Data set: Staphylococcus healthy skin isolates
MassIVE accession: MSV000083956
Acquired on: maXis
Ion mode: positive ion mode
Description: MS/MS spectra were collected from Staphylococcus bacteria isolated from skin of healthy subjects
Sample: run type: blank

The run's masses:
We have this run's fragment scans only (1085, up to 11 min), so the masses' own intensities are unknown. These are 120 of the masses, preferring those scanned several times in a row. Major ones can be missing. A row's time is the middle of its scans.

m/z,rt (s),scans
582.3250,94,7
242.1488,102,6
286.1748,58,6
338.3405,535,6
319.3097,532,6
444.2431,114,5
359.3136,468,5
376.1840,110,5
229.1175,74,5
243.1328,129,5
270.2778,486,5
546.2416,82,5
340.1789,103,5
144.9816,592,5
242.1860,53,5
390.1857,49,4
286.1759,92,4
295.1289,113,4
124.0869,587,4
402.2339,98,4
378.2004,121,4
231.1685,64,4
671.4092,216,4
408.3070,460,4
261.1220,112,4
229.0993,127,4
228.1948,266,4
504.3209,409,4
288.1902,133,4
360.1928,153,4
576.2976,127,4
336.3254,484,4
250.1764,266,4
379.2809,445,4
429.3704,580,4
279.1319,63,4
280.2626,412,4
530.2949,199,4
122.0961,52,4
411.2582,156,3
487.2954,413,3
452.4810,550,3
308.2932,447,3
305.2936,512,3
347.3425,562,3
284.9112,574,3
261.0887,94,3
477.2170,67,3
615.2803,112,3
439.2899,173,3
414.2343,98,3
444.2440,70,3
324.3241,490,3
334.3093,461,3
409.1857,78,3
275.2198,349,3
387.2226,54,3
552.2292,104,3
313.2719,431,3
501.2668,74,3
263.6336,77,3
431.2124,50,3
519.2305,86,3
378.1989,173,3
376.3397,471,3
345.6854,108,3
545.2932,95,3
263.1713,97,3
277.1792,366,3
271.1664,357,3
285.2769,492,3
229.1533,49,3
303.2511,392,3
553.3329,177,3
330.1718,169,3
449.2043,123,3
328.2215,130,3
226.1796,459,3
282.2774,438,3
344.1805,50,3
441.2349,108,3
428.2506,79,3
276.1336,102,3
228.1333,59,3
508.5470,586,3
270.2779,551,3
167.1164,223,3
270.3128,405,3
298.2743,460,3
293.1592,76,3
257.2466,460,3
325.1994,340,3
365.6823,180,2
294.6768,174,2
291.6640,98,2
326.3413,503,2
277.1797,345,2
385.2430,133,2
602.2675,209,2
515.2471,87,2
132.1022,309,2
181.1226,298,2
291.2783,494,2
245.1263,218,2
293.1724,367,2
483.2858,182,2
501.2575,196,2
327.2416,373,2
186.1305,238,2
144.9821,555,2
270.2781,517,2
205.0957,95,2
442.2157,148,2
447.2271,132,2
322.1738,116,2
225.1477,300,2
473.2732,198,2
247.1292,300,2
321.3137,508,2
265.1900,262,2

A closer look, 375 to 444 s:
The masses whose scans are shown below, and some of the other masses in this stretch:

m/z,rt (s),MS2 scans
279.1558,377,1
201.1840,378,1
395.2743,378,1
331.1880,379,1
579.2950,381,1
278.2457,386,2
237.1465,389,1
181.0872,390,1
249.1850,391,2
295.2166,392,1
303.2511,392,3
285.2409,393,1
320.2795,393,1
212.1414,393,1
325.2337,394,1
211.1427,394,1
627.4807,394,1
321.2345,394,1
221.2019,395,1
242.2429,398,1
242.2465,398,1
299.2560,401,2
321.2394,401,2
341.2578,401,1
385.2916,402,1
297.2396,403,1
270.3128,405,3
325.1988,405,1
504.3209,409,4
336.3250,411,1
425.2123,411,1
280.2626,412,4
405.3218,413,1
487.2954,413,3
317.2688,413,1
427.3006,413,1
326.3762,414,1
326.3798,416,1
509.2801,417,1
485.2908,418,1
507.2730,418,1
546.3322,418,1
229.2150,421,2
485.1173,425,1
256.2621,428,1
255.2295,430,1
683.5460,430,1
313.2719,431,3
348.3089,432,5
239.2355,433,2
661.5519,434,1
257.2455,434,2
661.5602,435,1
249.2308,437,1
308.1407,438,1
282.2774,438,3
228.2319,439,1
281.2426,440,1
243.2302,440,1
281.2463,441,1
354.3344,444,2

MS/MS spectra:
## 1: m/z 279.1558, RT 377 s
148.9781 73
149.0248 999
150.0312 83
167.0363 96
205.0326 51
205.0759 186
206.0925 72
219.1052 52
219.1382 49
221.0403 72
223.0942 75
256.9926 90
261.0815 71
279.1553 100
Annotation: Tentatively Dibutyl phthalate, CCCCOC(=O)c1ccccc1C(=O)OCCCC or a related isomer (C16H22O4, [M+H]+). Estimated probability 0.64. Likely class: Benzene and substituted derivatives. This scan alone may not settle the call.
Peaks: 149.0248 C8H5O3+ | 219.1382 C14H19O2+ (C2H4O2 lost) | 223.0942 C12H15O4+ (C4H8 lost)
Possible structures for C16H22O4 [M+H]+ (probability): Dibutyl phthalate, CCCCOC(=O)c1ccccc1C(=O)OCCCC, p=0.47 | other, p=0.53

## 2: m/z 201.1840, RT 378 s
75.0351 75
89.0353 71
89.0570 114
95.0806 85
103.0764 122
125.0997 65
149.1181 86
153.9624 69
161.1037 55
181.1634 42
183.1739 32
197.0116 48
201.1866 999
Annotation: Composition C12H25O2+; not identified further.

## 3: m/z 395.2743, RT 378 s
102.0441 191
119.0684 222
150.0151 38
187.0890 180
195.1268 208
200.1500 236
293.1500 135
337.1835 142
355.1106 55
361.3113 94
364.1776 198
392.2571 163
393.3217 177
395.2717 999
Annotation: Ion formula probably C21H40NaO5+. This ion alone may not settle the call.

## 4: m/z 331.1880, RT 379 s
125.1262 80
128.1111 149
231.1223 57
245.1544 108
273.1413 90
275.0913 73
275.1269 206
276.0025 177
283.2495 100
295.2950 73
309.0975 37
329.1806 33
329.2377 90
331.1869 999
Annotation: Ion formula probably C20H27O4+. This scan alone may not settle the call.

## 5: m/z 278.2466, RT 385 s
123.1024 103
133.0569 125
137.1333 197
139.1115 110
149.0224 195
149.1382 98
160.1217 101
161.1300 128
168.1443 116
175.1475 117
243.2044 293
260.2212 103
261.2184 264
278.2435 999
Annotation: Precursor loses NH3 to 261.2184. Small ions: 137.1333 C10H17+. No confident formula. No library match.

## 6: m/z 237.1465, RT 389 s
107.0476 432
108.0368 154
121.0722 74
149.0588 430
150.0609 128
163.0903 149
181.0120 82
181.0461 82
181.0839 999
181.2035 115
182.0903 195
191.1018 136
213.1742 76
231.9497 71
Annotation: Ion C14H21O3+, likely [M+H]+ of C14H20O3; structure open. This scan alone may not settle the call. Estimated probability 0.89.
Peaks: 107.0476 C7H7O+ | 149.0588 C9H9O2+ (C5H12O lost) | 181.0839 C10H13O3+ (C4H8 lost)
Possible structures for C14H20O3 [M+H]+ (probability): methyl 3-[4-(2-methylpropoxy)phenyl]propanoate, COC(=O)CCc1ccc(OCC(C)C)cc1, p=0.06 | methyl 3-(3-tert-butyl-4-hydroxyphenyl)propanoate, COC(=O)CCc1ccc(O)c(C(C)(C)C)c1, p=0.05 | other, p=0.89

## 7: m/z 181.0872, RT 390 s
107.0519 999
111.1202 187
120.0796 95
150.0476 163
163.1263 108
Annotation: Composition C10H13O3+; not identified further. This scan alone may not settle the call. Some main peaks are unassigned, so the spectrum may be mixed.

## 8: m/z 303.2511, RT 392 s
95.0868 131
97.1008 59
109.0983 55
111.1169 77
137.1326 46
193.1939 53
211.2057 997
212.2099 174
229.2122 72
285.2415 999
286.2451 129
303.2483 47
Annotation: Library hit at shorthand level: MG 14:0 | C17H34O4 | [M+H]+. The spectrum gives chain length, not branching or attachment site. Compound class: monoacylglycerol.
Peaks: 95.0868 C7H11+ | 97.1008 C7H13+ | 111.1169 C8H15+ | 137.1326 C10H17+ | 193.1939 C14H25+ | 211.2057 C14H27O+ (C3H8O3 lost) | 285.2415 C17H33O3+ (H2O lost)

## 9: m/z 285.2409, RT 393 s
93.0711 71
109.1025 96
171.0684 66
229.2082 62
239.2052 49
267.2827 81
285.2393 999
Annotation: Composition C17H33O3+; not identified further. This ion alone may not settle the call.

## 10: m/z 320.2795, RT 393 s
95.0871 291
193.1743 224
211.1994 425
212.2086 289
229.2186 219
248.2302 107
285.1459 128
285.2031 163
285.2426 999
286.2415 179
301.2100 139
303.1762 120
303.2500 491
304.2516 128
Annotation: Appears at about the same time as scan 8, and the two masses fit one molecule, C17H34O4, as [M+H]+ there and [M+NH4]+ here. So this ion is probably C17H38NO4+.

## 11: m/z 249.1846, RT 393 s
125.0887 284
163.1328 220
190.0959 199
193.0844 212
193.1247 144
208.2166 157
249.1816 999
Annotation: Composition C14H26NaO2+; not identified further. This ion alone may not settle the call.

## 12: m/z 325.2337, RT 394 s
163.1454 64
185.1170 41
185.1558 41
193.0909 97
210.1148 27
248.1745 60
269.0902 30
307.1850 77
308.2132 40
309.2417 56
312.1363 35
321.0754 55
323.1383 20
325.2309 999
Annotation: Comes out with scan 8, and the two masses fit one molecule, C17H34O4, as [M+H]+ there and [M+Na]+ here. That would make the ion C17H34NaO4+.

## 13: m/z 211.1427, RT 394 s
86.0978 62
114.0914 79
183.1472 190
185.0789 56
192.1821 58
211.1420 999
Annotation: Tentatively Cyclo(proline-leucine), CC(C)CC1NC(=O)C2CCCN2C1=O or a related isomer (C11H18N2O2, [M+H]+). Estimated probability 0.60. Likely class: Carboxylic acids and derivatives.
Peaks: 86.0978 C5H12N+ | 114.0914 C6H12NO+ (C5H7NO lost) | 183.1472 C10H19N2O+ (CO lost) | 211.1420 precursor

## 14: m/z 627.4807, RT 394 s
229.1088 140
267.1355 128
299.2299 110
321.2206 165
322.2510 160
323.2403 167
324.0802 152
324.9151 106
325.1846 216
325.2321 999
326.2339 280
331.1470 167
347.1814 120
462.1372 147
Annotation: Appears at about the same time as scan 8, and the two masses fit one molecule, C17H34O4, as [M+H]+ there and [2M+Na]+ here. A weak lead: MG 14:0, C17H34O4, [2M+Na]+. This ion alone may not settle the call. Estimated probability 0.51.
Peaks: 229.1088 C11H17O5+ | 325.1846 C14H29O8+ | 325.2321 C17H34NaO4+

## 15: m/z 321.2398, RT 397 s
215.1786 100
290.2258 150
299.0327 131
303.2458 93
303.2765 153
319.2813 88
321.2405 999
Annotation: Ion formula probably C18H34NaO3+. This ion alone may not settle the call.

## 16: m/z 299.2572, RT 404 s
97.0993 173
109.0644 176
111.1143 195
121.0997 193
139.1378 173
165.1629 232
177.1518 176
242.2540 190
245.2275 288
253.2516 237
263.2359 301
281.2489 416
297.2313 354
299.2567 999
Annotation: Composition C18H35O3+; not identified further.

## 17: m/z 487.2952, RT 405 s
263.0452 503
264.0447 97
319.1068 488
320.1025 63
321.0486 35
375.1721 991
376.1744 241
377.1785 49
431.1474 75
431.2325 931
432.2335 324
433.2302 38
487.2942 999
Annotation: Tentatively CC(C)(C)c1cc2c(c(C(C)(C)C)c1)OP(=O)(O)Oc1c(cc(C(C)(C)C)cc1C(C)(C)C)C2 (C29H43O4P, [M+H]+). Estimated probability 0.55. Likely class: Organic phosphoric acids and derivatives.
Peaks: 263.0452 C13H12O4P+ | 319.1068 C17H20O4P+ | 375.1721 C21H28O4P+ | 431.2325 C25H36O4P+ (C4H8 lost) | 487.2942 precursor
Possible structures for C29H43O4P [M+H]+ (probability): CC(C)(C)c1cc2c(c(C(C)(C)C)c1)OP(=O)(O)Oc1c(cc(C(C)(C)C)cc1C(C)(C)C)C2, p=0.55 | COP1(=O)Oc2c(cc(C(C)(C)C)cc2C(C)(C)C)-c2cc(C(C)(C)C)cc(C(C)(C)C)c2O1, p=0.03 | CC(C)(C)c1cc(C(C)(C)C)c2cc1Cc1cc(c(C(C)(C)C)cc1C(C)(C)C)OP(=O)(O)O2, p=0.03 | other, p=0.39

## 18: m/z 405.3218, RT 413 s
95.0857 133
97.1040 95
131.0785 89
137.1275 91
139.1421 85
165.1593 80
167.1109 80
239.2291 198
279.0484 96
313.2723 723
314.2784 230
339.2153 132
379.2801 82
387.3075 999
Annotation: Tentative formulas, best first: C23H41N4O2+ 0.50; C22H45O6+ 0.48. If right, neutral C23H40N4O2, [M+H]+. Under C23H41N4O2+: assigned product ions: 387.3075 C23H39N4O+, 95.0857 C7H11+. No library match.

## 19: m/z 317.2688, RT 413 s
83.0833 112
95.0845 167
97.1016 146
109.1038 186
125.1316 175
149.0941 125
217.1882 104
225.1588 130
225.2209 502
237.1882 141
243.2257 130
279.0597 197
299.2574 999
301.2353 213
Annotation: A weak lead: MG 15:0, C18H36O4, [M+H]+. Estimated probability 0.51.
Peaks: 95.0845 C7H11+ | 97.1016 C7H13+ | 125.1316 C9H17+ | 149.0941 C10H13O+ | 225.2209 C15H29O+ (C3H8O3 lost) | 299.2574 C18H35O3+ (H2O lost) | 301.2353 C17H33O4+ (CH4 lost)

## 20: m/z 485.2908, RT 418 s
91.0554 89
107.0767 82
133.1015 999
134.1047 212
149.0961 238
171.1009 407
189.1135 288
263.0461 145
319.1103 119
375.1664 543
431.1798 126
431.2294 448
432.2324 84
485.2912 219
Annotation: Likely CCCc1ccc(C2OC(C(O)CO)C3OC(c4ccc(CCC)cc4)OC(CCC)C3O2)cc1 (C29H40O6, [M+H]+). Estimated probability 0.82.
Peaks: 91.0554 C7H7+ benzyl/tropylium | 133.1015 C10H13+ | 149.0961 C10H13O+ | 171.1009 C9H15O3+ | 189.1135 C9H17O4+ | 485.2912 precursor
Possible structures for C29H40O6 [M+H]+ (probability): CCCc1ccc(C2OC(C(O)CO)C3OC(c4ccc(CCC)cc4)OC(CCC)C3O2)cc1, p=0.82 | other, p=0.18

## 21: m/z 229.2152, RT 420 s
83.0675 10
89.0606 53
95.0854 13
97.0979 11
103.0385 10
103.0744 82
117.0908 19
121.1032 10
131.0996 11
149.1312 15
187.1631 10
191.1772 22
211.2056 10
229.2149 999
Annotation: Ion C14H29O2+, likely [M+H]+ of C14H28O2; structure open. Estimated probability 0.90.
Peaks: 95.0854 C7H11+ | 103.0744 C5H11O2+ | 117.0908 C6H13O2+ | 149.1312 C11H17+ | 211.2056 C14H27O+ (H2O lost) | 229.2149 precursor
Possible structures for C14H28O2 [M+H]+ (probability): Ethyl dodecanoate, CCCCCCCCCCCC(=O)OCC, p=0.33 | Methyl tridecanoate, CCCCCCCCCCCCC(=O)OC, p=0.11 | Dodecyl acetate, CCCCCCCCCCCCOC(C)=O, p=0.08 | other, p=0.48

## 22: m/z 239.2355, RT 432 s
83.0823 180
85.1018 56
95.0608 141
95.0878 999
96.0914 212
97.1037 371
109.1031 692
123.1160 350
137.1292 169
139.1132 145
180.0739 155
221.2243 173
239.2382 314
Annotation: Composition C16H31O+; not identified further. This scan alone may not settle the call. Some main peaks are unassigned, so the spectrum may be mixed.

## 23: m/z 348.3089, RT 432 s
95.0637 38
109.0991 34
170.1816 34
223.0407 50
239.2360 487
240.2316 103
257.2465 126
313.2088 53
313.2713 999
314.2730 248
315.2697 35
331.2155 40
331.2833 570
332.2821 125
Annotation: A weak lead: MG 16:0, C19H38O4, [M+NH4]+. Estimated probability 0.55.
Peaks: 239.2360 C16H31O+ | 257.2465 C16H33O2+ (C3H9NO2 lost) | 313.2713 C19H37O3+ (H2O + NH3 lost) | 331.2833 C19H39O4+ (NH3 lost) | 332.2821 C18H38NO4+ (CH4 lost)

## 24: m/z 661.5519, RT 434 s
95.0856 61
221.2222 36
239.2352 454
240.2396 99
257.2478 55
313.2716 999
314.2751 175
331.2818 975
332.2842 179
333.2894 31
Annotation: Composition C38H77O8+; not identified further. Estimated probability 1.00. Likely class: Glycerolipids.
Peaks: 95.0856 C7H11+ | 239.2352 C16H31O+ | 257.2478 C16H33O2+ | 313.2716 C19H37O3+ | 331.2818 C19H39O4+

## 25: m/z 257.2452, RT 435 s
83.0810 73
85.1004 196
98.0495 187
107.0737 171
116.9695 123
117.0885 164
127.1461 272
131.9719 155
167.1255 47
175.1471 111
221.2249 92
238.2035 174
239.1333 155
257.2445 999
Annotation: Composition C16H33O2+; not identified further. This scan alone may not settle the call.

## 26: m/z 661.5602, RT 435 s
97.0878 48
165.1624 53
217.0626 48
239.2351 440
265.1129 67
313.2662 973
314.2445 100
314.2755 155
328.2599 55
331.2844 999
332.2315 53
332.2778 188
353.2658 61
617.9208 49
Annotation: Elutes with scan 23, and the two masses fit one molecule, C19H38O4, as [M+NH4]+ there and [2M+H]+ here. A weak lead: MG 16:0, C19H38O4, [2M+H]+. This ion alone may not settle the call. Estimated probability 0.51.
Peaks: 165.1624 C12H21+ | 239.2351 C16H31O+ | 331.2844 C19H39O4+ | 353.2658 C21H37O4+

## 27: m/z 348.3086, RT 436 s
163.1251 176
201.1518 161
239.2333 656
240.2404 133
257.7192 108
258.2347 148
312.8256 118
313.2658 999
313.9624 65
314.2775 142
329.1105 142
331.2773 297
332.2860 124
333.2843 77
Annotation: Ion formula probably C19H42NO4+. This scan alone may not settle the call. Some main peaks are unassigned, so the spectrum may be mixed.

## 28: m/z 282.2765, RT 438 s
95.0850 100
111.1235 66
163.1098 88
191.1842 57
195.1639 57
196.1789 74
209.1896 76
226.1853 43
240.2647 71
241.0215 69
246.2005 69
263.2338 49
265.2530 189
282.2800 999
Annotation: Composition C18H36NO+; not identified further. This scan alone may not settle the call.

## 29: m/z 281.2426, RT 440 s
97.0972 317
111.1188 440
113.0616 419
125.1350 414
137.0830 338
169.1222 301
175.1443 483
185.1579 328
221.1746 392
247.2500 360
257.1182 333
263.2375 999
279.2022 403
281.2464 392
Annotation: No confident formula. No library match.

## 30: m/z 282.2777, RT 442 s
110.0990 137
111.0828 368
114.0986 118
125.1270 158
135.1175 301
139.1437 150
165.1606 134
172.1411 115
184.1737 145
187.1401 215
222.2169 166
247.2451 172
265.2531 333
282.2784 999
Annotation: Ion formula probably C18H36NO+. Some main peaks are unassigned, so the spectrum may be mixed.

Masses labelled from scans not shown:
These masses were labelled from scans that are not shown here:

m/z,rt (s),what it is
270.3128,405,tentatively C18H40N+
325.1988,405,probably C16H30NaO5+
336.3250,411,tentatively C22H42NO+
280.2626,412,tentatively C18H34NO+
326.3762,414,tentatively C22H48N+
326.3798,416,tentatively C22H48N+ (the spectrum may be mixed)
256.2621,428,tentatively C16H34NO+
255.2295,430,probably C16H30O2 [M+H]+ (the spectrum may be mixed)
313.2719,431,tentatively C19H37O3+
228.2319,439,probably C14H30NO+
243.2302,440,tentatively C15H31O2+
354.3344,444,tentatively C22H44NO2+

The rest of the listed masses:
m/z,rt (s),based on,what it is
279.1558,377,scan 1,"tentatively Dibutyl phthalate or an isomer, C16H22O4 [M+H]+, usually a lab contaminant"
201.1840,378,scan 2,probably C12H25O2+
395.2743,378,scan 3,tentatively C21H40NaO5+
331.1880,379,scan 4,tentatively C20H27O4+
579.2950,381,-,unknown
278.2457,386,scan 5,unknown
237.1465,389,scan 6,probably C14H20O3 [M+H]+
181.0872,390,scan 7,probably C10H13O3+ (the spectrum may be mixed)
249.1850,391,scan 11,probably C14H26NaO2+
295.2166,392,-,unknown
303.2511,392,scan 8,"putatively MG 14:0, C17H34O4 [M+H]+"
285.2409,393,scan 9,probably C17H33O3+
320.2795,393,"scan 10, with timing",probably [M+NH4]+ of the molecule that gives 303.2511 (putatively MG 14:0)
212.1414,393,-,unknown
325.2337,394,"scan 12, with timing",probably [M+Na]+ of the molecule that gives 303.2511 (putatively MG 14:0)
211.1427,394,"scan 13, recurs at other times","tentatively Cyclo(proline-leucine) or an isomer, C11H18N2O2 [M+H]+ (perhaps background, or a peak's tail)"
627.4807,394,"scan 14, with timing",probably [2M+Na]+ of the molecule that gives 303.2511 (putatively MG 14:0)
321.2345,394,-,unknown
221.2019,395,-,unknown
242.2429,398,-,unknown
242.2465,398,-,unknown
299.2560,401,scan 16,probably C18H35O3+
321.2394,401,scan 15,tentatively C18H34NaO3+
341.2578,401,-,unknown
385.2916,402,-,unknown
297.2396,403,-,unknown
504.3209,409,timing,"probably [M+NH4]+ of the molecule that gives 487.2954 (C29H43O4P), usually a lab contaminant"
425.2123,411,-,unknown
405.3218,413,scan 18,unknown
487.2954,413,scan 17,"tentatively CC(C)(C)c1cc2c(c(C(C)(C)C)c1)OP(=O)(O)Oc1c(cc(C(C)(C)C)cc1C(C)(C)C)C2, C29H43O4P [M+H]+, usually a lab contaminant"
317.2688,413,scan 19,"tentatively MG 15:0, C18H36O4 [M+H]+"
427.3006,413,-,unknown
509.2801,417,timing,"probably [M+Na]+ of the molecule that gives 487.2954 (C29H43O4P), usually a lab contaminant"
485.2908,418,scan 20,"likely CCCc1ccc(C2OC(C(O)CO)C3OC(c4ccc(CCC)cc4)OC(CCC)C3O2)cc1, C29H40O6 [M+H]+"
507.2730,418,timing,probably [M+Na]+ of the molecule that gives 485.2908 (C29H40O6)
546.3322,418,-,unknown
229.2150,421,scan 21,probably C14H28O2 [M+H]+
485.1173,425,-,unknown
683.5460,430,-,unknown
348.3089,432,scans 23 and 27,"tentatively MG 16:0, C19H38O4 [M+NH4]+"
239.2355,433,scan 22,probably C16H31O+ (the spectrum may be mixed)
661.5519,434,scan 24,C38H77O8+
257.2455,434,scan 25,probably C16H33O2+
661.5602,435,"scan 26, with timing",probably [2M+H]+ of the molecule that gives 348.3089 (tentatively MG 16:0)
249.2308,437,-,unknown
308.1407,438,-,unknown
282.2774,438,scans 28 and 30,probably C18H36NO+
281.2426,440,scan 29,unknown
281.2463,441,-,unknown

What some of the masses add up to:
- At 392 s, 4 masses probably come from one molecule, putatively MG 14:0 (C17H34O4): 303.2511 [M+H]+, 325.2337 [M+Na]+, 320.2795 [M+NH4]+ and 627.4807 [2M+Na]+.
- At 413 s, 3 masses probably come from one molecule, tentatively CC(C)(C)c1cc2c(c(C(C)(C)C)c1)OP(=O)(O)Oc1c(cc(C(C)(C)C)cc1C(C)(C)C)C2 (C29H43O4P), usually a lab contaminant: 487.2954 [M+H]+, 509.2801 [M+Na]+ and 504.3209 [M+NH4]+.
- At 418 s, 2 masses probably come from one molecule, likely CCCc1ccc(C2OC(C(O)CO)C3OC(c4ccc(CCC)cc4)OC(CCC)C3O2)cc1 (C29H40O6): 485.2908 [M+H]+ and 507.2730 [M+Na]+.
- At 432 s, 2 masses probably come from one molecule, tentatively MG 16:0 (C19H38O4): 348.3089 [M+NH4]+ and 661.5602 [2M+H]+.